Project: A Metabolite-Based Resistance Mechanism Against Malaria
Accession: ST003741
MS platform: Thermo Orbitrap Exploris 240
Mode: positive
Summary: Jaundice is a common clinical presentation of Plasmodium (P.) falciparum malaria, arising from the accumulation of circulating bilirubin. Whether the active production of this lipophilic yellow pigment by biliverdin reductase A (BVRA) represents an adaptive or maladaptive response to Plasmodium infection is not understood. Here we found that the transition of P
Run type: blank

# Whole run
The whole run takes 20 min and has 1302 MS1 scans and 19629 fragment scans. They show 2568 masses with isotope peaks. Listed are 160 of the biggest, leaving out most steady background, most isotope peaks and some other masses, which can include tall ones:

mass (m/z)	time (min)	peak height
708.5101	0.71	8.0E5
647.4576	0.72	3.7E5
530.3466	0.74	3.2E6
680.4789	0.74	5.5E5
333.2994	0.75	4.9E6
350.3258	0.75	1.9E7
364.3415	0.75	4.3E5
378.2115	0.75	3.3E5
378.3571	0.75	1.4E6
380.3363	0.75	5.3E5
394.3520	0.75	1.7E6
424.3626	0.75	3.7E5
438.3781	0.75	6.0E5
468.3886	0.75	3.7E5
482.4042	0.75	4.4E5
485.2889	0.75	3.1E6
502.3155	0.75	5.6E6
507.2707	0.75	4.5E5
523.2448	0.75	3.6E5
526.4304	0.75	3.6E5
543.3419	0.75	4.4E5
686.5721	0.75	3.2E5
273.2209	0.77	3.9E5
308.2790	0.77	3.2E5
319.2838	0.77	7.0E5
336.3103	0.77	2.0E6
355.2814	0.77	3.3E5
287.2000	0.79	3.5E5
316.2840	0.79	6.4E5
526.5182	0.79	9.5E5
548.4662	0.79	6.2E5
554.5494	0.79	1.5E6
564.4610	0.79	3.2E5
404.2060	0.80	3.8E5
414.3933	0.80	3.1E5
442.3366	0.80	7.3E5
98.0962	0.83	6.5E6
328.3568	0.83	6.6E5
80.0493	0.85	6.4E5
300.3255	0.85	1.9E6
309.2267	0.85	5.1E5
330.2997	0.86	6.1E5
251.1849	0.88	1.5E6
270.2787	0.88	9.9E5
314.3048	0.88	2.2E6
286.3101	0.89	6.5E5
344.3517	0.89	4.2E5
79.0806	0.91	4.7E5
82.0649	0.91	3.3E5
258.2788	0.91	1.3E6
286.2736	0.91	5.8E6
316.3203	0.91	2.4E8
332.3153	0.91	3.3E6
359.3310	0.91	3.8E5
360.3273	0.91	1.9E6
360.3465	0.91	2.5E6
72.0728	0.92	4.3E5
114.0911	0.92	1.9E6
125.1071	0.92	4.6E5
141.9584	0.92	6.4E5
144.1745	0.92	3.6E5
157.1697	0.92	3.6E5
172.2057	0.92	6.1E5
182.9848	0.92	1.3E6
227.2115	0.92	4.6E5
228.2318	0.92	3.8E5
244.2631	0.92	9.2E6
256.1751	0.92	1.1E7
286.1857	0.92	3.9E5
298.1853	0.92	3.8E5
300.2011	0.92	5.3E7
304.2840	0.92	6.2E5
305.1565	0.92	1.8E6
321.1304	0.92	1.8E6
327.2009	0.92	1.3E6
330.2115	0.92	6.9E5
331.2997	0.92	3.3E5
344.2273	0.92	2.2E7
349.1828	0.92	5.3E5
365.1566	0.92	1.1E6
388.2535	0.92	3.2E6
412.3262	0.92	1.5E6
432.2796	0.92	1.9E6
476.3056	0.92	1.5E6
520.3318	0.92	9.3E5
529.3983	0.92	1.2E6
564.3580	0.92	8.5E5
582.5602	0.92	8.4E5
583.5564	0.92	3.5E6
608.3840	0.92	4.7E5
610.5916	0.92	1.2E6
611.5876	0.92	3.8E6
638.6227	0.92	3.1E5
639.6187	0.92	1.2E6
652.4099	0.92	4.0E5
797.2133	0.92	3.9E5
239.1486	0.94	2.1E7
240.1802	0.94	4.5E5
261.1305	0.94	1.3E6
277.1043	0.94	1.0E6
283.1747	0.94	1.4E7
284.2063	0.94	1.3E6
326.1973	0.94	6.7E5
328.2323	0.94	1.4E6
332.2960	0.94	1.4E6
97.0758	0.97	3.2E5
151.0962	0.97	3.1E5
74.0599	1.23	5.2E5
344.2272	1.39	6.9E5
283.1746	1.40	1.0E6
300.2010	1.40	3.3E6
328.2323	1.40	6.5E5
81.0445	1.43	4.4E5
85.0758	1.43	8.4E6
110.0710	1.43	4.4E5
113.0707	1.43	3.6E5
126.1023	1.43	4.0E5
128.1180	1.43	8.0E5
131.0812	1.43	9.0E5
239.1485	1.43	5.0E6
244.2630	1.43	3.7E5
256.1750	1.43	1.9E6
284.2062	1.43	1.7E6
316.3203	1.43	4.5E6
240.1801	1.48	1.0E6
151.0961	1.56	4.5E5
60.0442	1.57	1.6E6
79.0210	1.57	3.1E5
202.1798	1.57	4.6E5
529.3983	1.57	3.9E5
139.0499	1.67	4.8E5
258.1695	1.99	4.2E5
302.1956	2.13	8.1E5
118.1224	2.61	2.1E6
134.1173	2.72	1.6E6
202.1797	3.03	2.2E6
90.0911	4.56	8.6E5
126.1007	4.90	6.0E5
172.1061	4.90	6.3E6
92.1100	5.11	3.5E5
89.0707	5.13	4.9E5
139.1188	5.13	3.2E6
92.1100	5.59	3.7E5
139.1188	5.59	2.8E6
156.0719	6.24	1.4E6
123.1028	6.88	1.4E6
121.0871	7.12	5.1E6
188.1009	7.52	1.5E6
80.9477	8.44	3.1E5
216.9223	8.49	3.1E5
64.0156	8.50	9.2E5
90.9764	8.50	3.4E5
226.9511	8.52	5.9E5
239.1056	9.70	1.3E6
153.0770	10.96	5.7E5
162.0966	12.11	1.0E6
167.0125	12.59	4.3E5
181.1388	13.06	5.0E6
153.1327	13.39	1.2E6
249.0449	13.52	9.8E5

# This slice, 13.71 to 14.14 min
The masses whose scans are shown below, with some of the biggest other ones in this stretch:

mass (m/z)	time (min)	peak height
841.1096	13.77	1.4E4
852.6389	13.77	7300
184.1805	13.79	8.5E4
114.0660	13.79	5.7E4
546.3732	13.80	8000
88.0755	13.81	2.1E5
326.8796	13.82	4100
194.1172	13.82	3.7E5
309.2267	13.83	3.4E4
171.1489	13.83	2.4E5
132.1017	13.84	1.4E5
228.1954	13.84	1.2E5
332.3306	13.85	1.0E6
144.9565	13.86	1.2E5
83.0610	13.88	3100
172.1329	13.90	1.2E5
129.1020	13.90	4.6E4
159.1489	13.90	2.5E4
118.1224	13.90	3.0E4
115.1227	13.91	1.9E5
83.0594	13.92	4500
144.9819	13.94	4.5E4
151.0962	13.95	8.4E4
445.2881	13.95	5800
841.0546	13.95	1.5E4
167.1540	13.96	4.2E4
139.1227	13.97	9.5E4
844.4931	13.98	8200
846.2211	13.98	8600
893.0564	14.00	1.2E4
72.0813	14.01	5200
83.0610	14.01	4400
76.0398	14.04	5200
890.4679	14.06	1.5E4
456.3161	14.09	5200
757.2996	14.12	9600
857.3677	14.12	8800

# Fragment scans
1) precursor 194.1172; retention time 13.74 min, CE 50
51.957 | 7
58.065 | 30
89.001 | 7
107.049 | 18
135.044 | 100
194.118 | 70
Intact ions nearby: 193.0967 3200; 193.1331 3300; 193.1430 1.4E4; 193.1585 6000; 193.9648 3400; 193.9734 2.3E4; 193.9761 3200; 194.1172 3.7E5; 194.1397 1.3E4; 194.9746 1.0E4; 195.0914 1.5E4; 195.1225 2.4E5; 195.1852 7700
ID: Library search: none. Formula: undetermined. Precursor loses C3H9N to 135.044.

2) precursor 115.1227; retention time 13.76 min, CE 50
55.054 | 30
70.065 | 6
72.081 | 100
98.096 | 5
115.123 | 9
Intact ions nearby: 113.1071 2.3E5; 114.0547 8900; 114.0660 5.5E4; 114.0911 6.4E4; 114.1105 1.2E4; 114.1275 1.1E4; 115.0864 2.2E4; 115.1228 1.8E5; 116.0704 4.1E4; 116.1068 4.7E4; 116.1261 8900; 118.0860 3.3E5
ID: Ion C6H15N2+, likely [M+H]+ of C6H14N2; structure open.
Assigned peaks: 55.054 C4H7+ (loss of C2H8N2); 70.065 C4H8N+ (loss of C2H7N); 72.081 C4H10N+ (loss of C2H5N); 98.096 C6H12N+ (loss of NH3); 115.123 precursor
Ranked candidates for C6H14N2 [M+H]+: 2,4,5-trimethylimidazolidine, CC1NC(C)C(C)N1 0.05; 2-methyl-1,3-diazepane, CC1NCCCCN1 0.04; N'-ethenylbutane-1,4-diamine, C=CNCCCCN 0.04; 2-(aziridin-1-yl)-2-methylpropan-1-amine, CC(C)(CN)N1CC1 0.03; not listed 0.84

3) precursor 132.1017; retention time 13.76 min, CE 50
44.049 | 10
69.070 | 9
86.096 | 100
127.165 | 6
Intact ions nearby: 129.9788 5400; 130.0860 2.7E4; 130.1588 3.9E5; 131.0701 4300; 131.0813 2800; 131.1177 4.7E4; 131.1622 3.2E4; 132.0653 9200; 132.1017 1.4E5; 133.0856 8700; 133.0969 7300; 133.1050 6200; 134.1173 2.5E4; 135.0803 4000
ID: Likely Leucine, CC(C)CC(N)C(=O)O or a close isomer (C6H13NO2, [M+H]+). Class: Carboxylic acids and derivatives.
Assigned peaks: 44.049 C2H6N+ (loss of C4H8O2); 69.070 C5H9+ (loss of CH5NO2); 86.096 C5H12N+ (loss of CH2O2)

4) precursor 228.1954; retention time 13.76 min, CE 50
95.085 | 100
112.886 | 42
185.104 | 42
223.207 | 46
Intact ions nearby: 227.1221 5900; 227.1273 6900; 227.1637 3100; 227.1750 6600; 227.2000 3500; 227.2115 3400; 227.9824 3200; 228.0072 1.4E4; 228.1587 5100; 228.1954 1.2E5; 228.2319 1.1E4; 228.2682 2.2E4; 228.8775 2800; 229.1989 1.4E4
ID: Composition C13H26NO2+; not identified further.

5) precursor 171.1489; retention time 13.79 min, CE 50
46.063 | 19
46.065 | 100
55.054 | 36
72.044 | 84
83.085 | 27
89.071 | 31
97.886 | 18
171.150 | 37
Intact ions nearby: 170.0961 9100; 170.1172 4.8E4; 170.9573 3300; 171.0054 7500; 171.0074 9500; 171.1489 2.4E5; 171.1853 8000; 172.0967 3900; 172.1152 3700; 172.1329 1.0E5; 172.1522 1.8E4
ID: Likely 3-Cyclohexyl-1,1-dimethylurea, CN(C)C(=O)NC1CCCCC1 (C9H18N2O, [M+H]+). Class: Organic carbonic acids and derivatives.
Assigned peaks: 46.065 C2H8N+; 55.054 C4H7+; 72.044 C3H6NO+ (loss of C6H13N); 83.085 C6H11+ (*C1CCCCC1); 89.071 C3H9N2O+ (loss of C6H10); 171.150 precursor
Ranked candidates for C9H18N2O [M+H]+: 3-Cyclohexyl-1,1-dimethylurea, CN(C)C(=O)NC1CCCCC1 0.87; not listed 0.13

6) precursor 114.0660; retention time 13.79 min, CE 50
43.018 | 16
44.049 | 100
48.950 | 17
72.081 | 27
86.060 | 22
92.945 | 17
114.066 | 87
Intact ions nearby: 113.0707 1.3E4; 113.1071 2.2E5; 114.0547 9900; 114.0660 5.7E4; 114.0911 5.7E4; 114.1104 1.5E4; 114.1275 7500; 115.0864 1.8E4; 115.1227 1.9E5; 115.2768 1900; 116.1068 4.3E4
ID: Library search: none. Tentative formulas, best first: C4H8N3O+, score 0.19. The spectrum may be mixed.

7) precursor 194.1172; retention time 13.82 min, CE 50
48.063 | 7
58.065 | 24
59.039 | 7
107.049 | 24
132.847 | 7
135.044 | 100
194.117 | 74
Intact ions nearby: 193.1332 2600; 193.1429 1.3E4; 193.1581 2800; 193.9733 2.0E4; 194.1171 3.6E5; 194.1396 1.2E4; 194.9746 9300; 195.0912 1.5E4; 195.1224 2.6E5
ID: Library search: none. Formula: undetermined. Precursor loses C3H9N to 135.044.

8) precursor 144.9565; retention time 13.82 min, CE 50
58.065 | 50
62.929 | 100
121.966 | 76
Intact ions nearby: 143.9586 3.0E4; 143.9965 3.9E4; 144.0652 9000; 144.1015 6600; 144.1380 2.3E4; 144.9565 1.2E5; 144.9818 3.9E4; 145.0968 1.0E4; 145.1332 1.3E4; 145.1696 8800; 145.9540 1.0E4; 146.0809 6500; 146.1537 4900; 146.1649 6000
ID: Likely inorganic or metal-containing ion.

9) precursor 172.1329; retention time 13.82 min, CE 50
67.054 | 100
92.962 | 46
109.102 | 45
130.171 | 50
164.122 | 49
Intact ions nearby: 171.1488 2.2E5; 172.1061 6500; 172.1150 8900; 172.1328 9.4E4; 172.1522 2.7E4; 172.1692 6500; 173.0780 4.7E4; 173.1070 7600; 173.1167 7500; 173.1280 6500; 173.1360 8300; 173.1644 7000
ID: Composition C9H18NO2+; not identified further.

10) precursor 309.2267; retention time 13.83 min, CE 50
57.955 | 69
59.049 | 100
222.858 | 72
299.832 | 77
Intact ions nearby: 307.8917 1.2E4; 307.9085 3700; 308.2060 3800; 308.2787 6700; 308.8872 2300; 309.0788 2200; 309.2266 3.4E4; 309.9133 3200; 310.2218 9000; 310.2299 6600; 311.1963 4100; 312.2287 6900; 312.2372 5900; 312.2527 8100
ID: Ion formula probably C15H33O6+. This scan alone may not settle the call. Some main peaks are unassigned, so the spectrum may be mixed.

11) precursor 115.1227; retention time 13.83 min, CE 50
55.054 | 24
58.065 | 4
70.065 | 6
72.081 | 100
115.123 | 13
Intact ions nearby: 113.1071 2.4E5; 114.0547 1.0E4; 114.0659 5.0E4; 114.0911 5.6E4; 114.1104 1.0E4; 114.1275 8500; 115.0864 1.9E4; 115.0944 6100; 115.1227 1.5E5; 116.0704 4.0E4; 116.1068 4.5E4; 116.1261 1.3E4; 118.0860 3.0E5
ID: Ion C6H15N2+, likely [M+H]+ of C6H14N2; structure open.
Assigned peaks: 55.054 C4H7+ (loss of C2H8N2); 58.065 C3H8N+ (loss of C3H7N); 70.065 C4H8N+ (loss of C2H7N); 72.081 C4H10N+ (loss of C2H5N); 115.123 precursor
Ranked candidates for C6H14N2 [M+H]+: 2,4,5-trimethylimidazolidine, CC1NC(C)C(C)N1 0.05; 2-methyl-1,3-diazepane, CC1NCCCCN1 0.04; N'-ethenylbutane-1,4-diamine, C=CNCCCCN 0.04; 2-(aziridin-1-yl)-2-methylpropan-1-amine, CC(C)(CN)N1CC1 0.03; not listed 0.84

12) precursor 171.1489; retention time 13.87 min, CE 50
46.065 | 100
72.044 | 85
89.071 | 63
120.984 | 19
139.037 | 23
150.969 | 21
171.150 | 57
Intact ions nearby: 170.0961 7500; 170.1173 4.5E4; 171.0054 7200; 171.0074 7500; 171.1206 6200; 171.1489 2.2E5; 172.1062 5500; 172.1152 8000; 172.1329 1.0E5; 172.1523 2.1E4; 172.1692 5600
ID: Likely 3-Cyclohexyl-1,1-dimethylurea, CN(C)C(=O)NC1CCCCC1 (C9H18N2O, [M+H]+). Class: Organic carbonic acids and derivatives.
Assigned peaks: 46.065 C2H8N+; 72.044 C3H6NO+ (loss of C6H13N); 89.071 C3H9N2O+ (loss of C6H10); 171.150 precursor
Ranked candidates for C9H18N2O [M+H]+: 3-Cyclohexyl-1,1-dimethylurea, CN(C)C(=O)NC1CCCCC1 0.88; not listed 0.12

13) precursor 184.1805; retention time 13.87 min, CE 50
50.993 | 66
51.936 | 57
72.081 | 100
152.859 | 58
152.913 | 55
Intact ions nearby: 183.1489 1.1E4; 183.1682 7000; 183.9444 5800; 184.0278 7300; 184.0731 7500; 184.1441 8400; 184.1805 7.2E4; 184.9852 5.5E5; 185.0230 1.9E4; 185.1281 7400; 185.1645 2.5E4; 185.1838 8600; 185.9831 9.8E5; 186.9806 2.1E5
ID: Composition C10H22N3+; not identified further. This scan alone may not settle the call. Some main peaks are unassigned, so the spectrum may be mixed.

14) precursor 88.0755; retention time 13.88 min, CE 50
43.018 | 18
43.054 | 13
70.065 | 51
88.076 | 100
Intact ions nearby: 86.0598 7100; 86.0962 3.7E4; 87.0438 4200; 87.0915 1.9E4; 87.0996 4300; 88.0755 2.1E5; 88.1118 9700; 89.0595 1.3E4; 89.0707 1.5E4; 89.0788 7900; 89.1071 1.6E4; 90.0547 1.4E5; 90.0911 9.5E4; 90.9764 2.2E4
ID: Ion C4H10NO+, likely [M+H]+ of C4H9NO; structure open.
Assigned peaks: 43.018 C2H3O+ (loss of C2H7N); 43.054 C3H7+ (loss of CH3NO); 70.065 C4H8N+ (loss of H2O); 88.076 precursor
Ranked candidates for C4H9NO [M+H]+: 3-aminobutan-2-one, CC(=O)C(C)N 0.19; not listed 0.81

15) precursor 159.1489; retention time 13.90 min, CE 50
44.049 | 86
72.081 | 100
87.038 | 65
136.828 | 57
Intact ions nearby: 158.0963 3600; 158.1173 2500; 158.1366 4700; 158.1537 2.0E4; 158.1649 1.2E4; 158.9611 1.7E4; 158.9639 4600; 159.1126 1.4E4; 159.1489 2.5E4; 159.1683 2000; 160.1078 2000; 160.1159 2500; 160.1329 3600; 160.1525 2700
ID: Composition C8H19N2O+; not identified further.
Assigned peaks: 44.049 C2H6N+; 72.081 C4H10N+ (loss of C4H9NO)

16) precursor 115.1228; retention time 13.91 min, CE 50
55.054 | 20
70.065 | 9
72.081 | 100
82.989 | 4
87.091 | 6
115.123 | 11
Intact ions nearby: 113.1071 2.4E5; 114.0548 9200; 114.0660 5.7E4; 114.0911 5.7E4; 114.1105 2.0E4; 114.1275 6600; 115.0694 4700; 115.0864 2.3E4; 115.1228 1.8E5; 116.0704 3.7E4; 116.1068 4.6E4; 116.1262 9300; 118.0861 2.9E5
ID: Ion C6H15N2+, likely [M+H]+ of C6H14N2; structure open.
Assigned peaks: 55.054 C4H7+ (loss of C2H8N2); 70.065 C4H8N+ (loss of C2H7N); 72.081 C4H10N+ (loss of C2H5N); 87.091 C4H11N2+ (loss of C2H4); 115.123 precursor
Ranked candidates for C6H14N2 [M+H]+: 2,4,5-trimethylimidazolidine, CC1NC(C)C(C)N1 0.05; 2-methyl-1,3-diazepane, CC1NCCCCN1 0.04; N'-ethenylbutane-1,4-diamine, C=CNCCCCN 0.04; 2-(aziridin-1-yl)-2-methylpropan-1-amine, CC(C)(CN)N1CC1 0.03; not listed 0.84

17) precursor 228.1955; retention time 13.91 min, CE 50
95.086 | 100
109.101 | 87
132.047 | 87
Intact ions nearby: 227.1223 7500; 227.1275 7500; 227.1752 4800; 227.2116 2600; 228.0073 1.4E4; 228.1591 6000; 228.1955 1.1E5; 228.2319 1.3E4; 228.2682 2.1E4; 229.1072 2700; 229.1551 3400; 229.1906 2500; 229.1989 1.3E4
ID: Composition C13H26NO2+; not identified further.
Assigned peaks: 95.086 C7H11+; 109.101 C8H13+

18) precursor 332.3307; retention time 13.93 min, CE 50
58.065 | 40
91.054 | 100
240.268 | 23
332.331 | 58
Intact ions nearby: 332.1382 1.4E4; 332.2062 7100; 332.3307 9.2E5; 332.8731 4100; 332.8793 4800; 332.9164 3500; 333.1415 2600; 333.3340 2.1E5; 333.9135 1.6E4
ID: Composition C23H42N+; not identified further. Class: Benzene and substituted derivatives.
Assigned peaks: 58.065 C3H8N+; 91.054 C7H7+; 240.268 C16H34N+ (loss of C7H8); 332.331 precursor

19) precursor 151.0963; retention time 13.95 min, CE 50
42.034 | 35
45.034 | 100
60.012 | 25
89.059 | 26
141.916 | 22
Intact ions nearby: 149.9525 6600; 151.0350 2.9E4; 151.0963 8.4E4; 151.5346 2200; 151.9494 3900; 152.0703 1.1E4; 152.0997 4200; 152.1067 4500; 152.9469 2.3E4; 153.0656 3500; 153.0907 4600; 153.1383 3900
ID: Ion C6H15O4+, likely [M+H]+ of C6H14O4; structure open.
Assigned peaks: 45.034 C2H5O+; 89.059 C4H9O2+ (loss of C2H6O2)
Ranked candidates for C6H14O4 [M+H]+: Triethylene glycol, OCCOCCOCCO 0.25; not listed 0.75

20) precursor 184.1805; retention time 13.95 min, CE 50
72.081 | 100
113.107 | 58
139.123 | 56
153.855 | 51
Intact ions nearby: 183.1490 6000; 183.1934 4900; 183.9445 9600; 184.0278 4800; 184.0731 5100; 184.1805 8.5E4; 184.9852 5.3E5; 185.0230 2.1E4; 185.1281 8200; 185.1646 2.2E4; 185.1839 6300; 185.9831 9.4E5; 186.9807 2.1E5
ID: Ion C10H22N3+, likely [M+H]+ of C10H21N3; structure open.
Assigned peaks: 72.081 C4H10N+; 113.107 C6H13N2+ (loss of C4H9N); 139.123 C8H15N2+ (loss of C2H7N)

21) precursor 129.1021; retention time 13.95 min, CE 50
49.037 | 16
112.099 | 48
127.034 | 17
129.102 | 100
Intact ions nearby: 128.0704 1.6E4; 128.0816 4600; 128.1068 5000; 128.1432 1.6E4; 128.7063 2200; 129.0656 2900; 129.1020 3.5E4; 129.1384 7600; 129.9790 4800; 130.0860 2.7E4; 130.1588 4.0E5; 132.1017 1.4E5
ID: Composition C6H13N2O+; not identified further.

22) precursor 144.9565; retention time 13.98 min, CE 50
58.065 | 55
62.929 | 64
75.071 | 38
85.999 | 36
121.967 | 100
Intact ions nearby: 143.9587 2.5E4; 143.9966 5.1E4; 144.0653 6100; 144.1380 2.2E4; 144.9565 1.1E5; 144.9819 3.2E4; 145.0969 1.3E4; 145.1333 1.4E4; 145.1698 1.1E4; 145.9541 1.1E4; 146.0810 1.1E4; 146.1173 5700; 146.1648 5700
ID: Likely inorganic or metal-containing ion. This scan alone may not settle the call.

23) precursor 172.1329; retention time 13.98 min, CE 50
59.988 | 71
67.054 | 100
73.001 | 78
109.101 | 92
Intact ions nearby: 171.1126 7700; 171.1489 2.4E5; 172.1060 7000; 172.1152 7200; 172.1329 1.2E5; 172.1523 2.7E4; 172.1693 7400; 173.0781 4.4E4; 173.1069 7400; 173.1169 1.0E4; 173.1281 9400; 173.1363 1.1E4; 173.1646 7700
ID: Composition C9H18NO2+; not identified further.
Assigned peaks: 67.054 C5H7+; 109.101 C8H13+ (loss of CH5NO2)

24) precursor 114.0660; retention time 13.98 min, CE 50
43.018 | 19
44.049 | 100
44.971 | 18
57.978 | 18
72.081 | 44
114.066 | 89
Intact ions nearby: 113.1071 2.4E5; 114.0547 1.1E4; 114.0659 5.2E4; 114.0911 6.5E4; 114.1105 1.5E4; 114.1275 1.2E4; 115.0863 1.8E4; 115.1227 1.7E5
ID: Ion C4H8N3O+, likely [M+H]+ of C4H7N3O; structure open. The spectrum may be mixed.
Assigned peaks: 43.018 C2H3O+ (loss of C2H5N3); 44.049 C2H6N+ (loss of C2H2N2O); 114.066 precursor
Ranked candidates for C4H7N3O [M+H]+: Creatinine, CN1CC(=O)NC1=N 0.26; not listed 0.74

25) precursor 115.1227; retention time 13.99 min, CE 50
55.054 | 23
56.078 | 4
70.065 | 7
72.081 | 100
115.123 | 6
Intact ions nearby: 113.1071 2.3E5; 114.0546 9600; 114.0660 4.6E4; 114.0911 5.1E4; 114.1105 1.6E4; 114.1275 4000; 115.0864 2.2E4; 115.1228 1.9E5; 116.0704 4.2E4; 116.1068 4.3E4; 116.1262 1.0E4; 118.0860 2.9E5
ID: Ion C6H15N2+, likely [M+H]+ of C6H14N2; structure open.
Assigned peaks: 55.054 C4H7+ (loss of C2H8N2); 70.065 C4H8N+ (loss of C2H7N); 72.081 C4H10N+ (loss of C2H5N); 115.123 precursor
Ranked candidates for C6H14N2 [M+H]+: 2,4,5-trimethylimidazolidine, CC1NC(C)C(C)N1 0.05; 2-methyl-1,3-diazepane, CC1NCCCCN1 0.04; N'-ethenylbutane-1,4-diamine, C=CNCCCCN 0.04; 2-(aziridin-1-yl)-2-methylpropan-1-amine, CC(C)(CN)N1CC1 0.03; not listed 0.84

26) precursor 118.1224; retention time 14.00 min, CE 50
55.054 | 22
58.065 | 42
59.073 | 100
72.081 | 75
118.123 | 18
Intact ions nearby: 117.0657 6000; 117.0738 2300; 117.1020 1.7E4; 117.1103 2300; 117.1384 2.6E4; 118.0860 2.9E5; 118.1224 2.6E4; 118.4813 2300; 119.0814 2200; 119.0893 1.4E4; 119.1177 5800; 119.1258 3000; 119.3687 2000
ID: Composition C6H16NO+; not identified further. Class: Organonitrogen compounds.
Assigned peaks: 55.054 C4H7+; 58.065 C3H8N+ (loss of C3H8O); 72.081 C4H10N+ (loss of C2H6O); 118.123 precursor
Ranked candidates for C6H16NO [M]+: 2-methylcholine, CC(O)C[N+](C)(C)C 0.10; not listed 0.90

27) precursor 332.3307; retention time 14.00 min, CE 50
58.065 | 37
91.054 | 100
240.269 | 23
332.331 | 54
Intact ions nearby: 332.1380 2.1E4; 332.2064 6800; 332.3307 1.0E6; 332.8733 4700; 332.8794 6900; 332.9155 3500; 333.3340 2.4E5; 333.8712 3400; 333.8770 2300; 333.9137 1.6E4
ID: Benzyl-dimethyl-tetradecylammonium, CCCCCCCCCCCCCC[N+](C)(C)Cc1ccccc1 or a close isomer (C23H42N, [M]+). Class: Benzene and substituted derivatives.
Assigned peaks: 58.065 C3H8N+; 91.054 C7H7+; 240.269 C16H34N+ (loss of C7H8); 332.331 precursor

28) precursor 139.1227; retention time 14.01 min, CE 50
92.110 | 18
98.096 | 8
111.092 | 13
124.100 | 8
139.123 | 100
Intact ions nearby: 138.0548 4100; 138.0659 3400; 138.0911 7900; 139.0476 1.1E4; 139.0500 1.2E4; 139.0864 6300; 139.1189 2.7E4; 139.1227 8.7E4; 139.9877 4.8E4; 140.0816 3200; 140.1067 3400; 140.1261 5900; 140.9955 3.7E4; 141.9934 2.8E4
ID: Composition C8H15N2+; not identified further.
Assigned peaks: 98.096 C6H12N+ (loss of C2H3N); 111.092 C6H11N2+ (loss of C2H4); 139.123 precursor

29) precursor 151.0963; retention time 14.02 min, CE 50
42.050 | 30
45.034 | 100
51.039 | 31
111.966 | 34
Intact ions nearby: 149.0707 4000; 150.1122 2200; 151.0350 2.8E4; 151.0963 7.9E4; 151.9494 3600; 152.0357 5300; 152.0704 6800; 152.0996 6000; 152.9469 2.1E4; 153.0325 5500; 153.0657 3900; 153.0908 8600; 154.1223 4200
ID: Composition C6H15O4+; not identified further.
Assigned peaks: 45.034 C2H5O+
Ranked candidates for C6H14O4 [M+H]+: Triethylene glycol, OCCOCCOCCO 0.25; 2,4-dimethoxybutane-1,3-diol, COCC(O)C(CO)OC 0.04; not listed 0.71

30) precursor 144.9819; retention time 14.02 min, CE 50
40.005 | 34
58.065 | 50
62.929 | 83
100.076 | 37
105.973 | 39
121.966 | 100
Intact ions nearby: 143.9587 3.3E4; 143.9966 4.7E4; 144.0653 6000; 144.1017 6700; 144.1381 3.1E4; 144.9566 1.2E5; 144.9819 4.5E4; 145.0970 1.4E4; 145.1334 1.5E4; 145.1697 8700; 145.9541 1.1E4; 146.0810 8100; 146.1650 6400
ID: Likely inorganic or metal-containing ion. This scan alone may not settle the call. The spectrum may be mixed.

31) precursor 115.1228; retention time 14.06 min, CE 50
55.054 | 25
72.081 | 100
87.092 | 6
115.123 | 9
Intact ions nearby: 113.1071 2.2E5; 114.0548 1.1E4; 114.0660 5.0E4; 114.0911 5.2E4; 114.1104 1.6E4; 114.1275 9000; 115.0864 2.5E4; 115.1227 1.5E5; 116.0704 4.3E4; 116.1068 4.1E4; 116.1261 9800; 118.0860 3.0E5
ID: Ion C6H15N2+, likely [M+H]+ of C6H14N2; structure open.
Assigned peaks: 55.054 C4H7+ (loss of C2H8N2); 72.081 C4H10N+ (loss of C2H5N); 87.092 C4H11N2+ (loss of C2H4); 115.123 precursor
Ranked candidates for C6H14N2 [M+H]+: 2,4,5-trimethylimidazolidine, CC1NC(C)C(C)N1 0.05; 2-methyl-1,3-diazepane, CC1NCCCCN1 0.04; N'-ethenylbutane-1,4-diamine, C=CNCCCCN 0.04; 2-(aziridin-1-yl)-2-methylpropan-1-amine, CC(C)(CN)N1CC1 0.03; not listed 0.84

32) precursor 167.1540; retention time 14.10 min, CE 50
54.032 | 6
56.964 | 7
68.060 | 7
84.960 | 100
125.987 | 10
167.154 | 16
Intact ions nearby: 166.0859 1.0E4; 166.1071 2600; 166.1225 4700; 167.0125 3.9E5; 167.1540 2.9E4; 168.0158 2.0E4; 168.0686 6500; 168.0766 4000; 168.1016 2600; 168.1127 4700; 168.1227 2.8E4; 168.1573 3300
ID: Likely inorganic or metal-containing ion. This scan alone may not settle the call. The spectrum may be mixed.

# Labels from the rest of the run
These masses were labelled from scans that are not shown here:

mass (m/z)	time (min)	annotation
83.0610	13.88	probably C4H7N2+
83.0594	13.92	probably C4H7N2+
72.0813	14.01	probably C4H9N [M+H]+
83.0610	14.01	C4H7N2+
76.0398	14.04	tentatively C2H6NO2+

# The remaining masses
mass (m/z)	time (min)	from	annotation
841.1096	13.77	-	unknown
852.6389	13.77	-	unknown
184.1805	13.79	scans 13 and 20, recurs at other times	probably C10H21N3 [M+H]+ (perhaps background, or a peak's tail)
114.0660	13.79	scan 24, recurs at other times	probably C4H7N3O [M+H]+ (the spectrum may be mixed) (perhaps background, or a peak's tail)
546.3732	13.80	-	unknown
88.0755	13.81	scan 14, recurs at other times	probably C4H9NO [M+H]+ (perhaps background, or a peak's tail)
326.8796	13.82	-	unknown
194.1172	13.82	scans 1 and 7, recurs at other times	unknown (perhaps background, or a peak's tail)
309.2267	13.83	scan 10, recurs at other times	tentatively C15H33O6+ (the spectrum may be mixed) (perhaps background, or a peak's tail)
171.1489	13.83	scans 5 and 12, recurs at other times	likely 3-Cyclohexyl-1,1-dimethylurea, C9H18N2O [M+H]+ (perhaps background, or a peak's tail)
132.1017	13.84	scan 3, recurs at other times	likely Leucine or an isomer, C6H13NO2 [M+H]+ (perhaps background, or a peak's tail)
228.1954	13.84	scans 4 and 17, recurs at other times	probably C13H26NO2+ (perhaps background, or a peak's tail)
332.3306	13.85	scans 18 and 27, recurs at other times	Benzyl-dimethyl-tetradecylammonium or an isomer, C23H42N [M]+, usually a lab contaminant (perhaps background, or a peak's tail)
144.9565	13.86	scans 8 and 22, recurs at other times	probably an inorganic or metal-containing ion (perhaps background, or a peak's tail)
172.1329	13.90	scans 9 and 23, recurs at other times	probably C9H18NO2+ (perhaps background, or a peak's tail)
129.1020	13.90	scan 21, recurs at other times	C6H13N2O+ (perhaps background, or a peak's tail)
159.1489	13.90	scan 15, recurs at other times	C8H19N2O+ (perhaps background, or a peak's tail)
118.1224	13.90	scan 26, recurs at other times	C6H16NO+ (perhaps background, or a peak's tail)
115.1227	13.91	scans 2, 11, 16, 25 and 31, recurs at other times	probably C6H14N2 [M+H]+ (perhaps background, or a peak's tail)
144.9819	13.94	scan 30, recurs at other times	probably an inorganic or metal-containing ion (perhaps background, or a peak's tail)
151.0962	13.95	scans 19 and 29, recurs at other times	probably C6H14O4 [M+H]+ (perhaps background, or a peak's tail)
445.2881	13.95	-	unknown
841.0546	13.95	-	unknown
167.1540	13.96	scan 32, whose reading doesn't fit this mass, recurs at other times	unknown (perhaps background, or a peak's tail)
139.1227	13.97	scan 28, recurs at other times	C8H15N2+ (perhaps background, or a peak's tail)
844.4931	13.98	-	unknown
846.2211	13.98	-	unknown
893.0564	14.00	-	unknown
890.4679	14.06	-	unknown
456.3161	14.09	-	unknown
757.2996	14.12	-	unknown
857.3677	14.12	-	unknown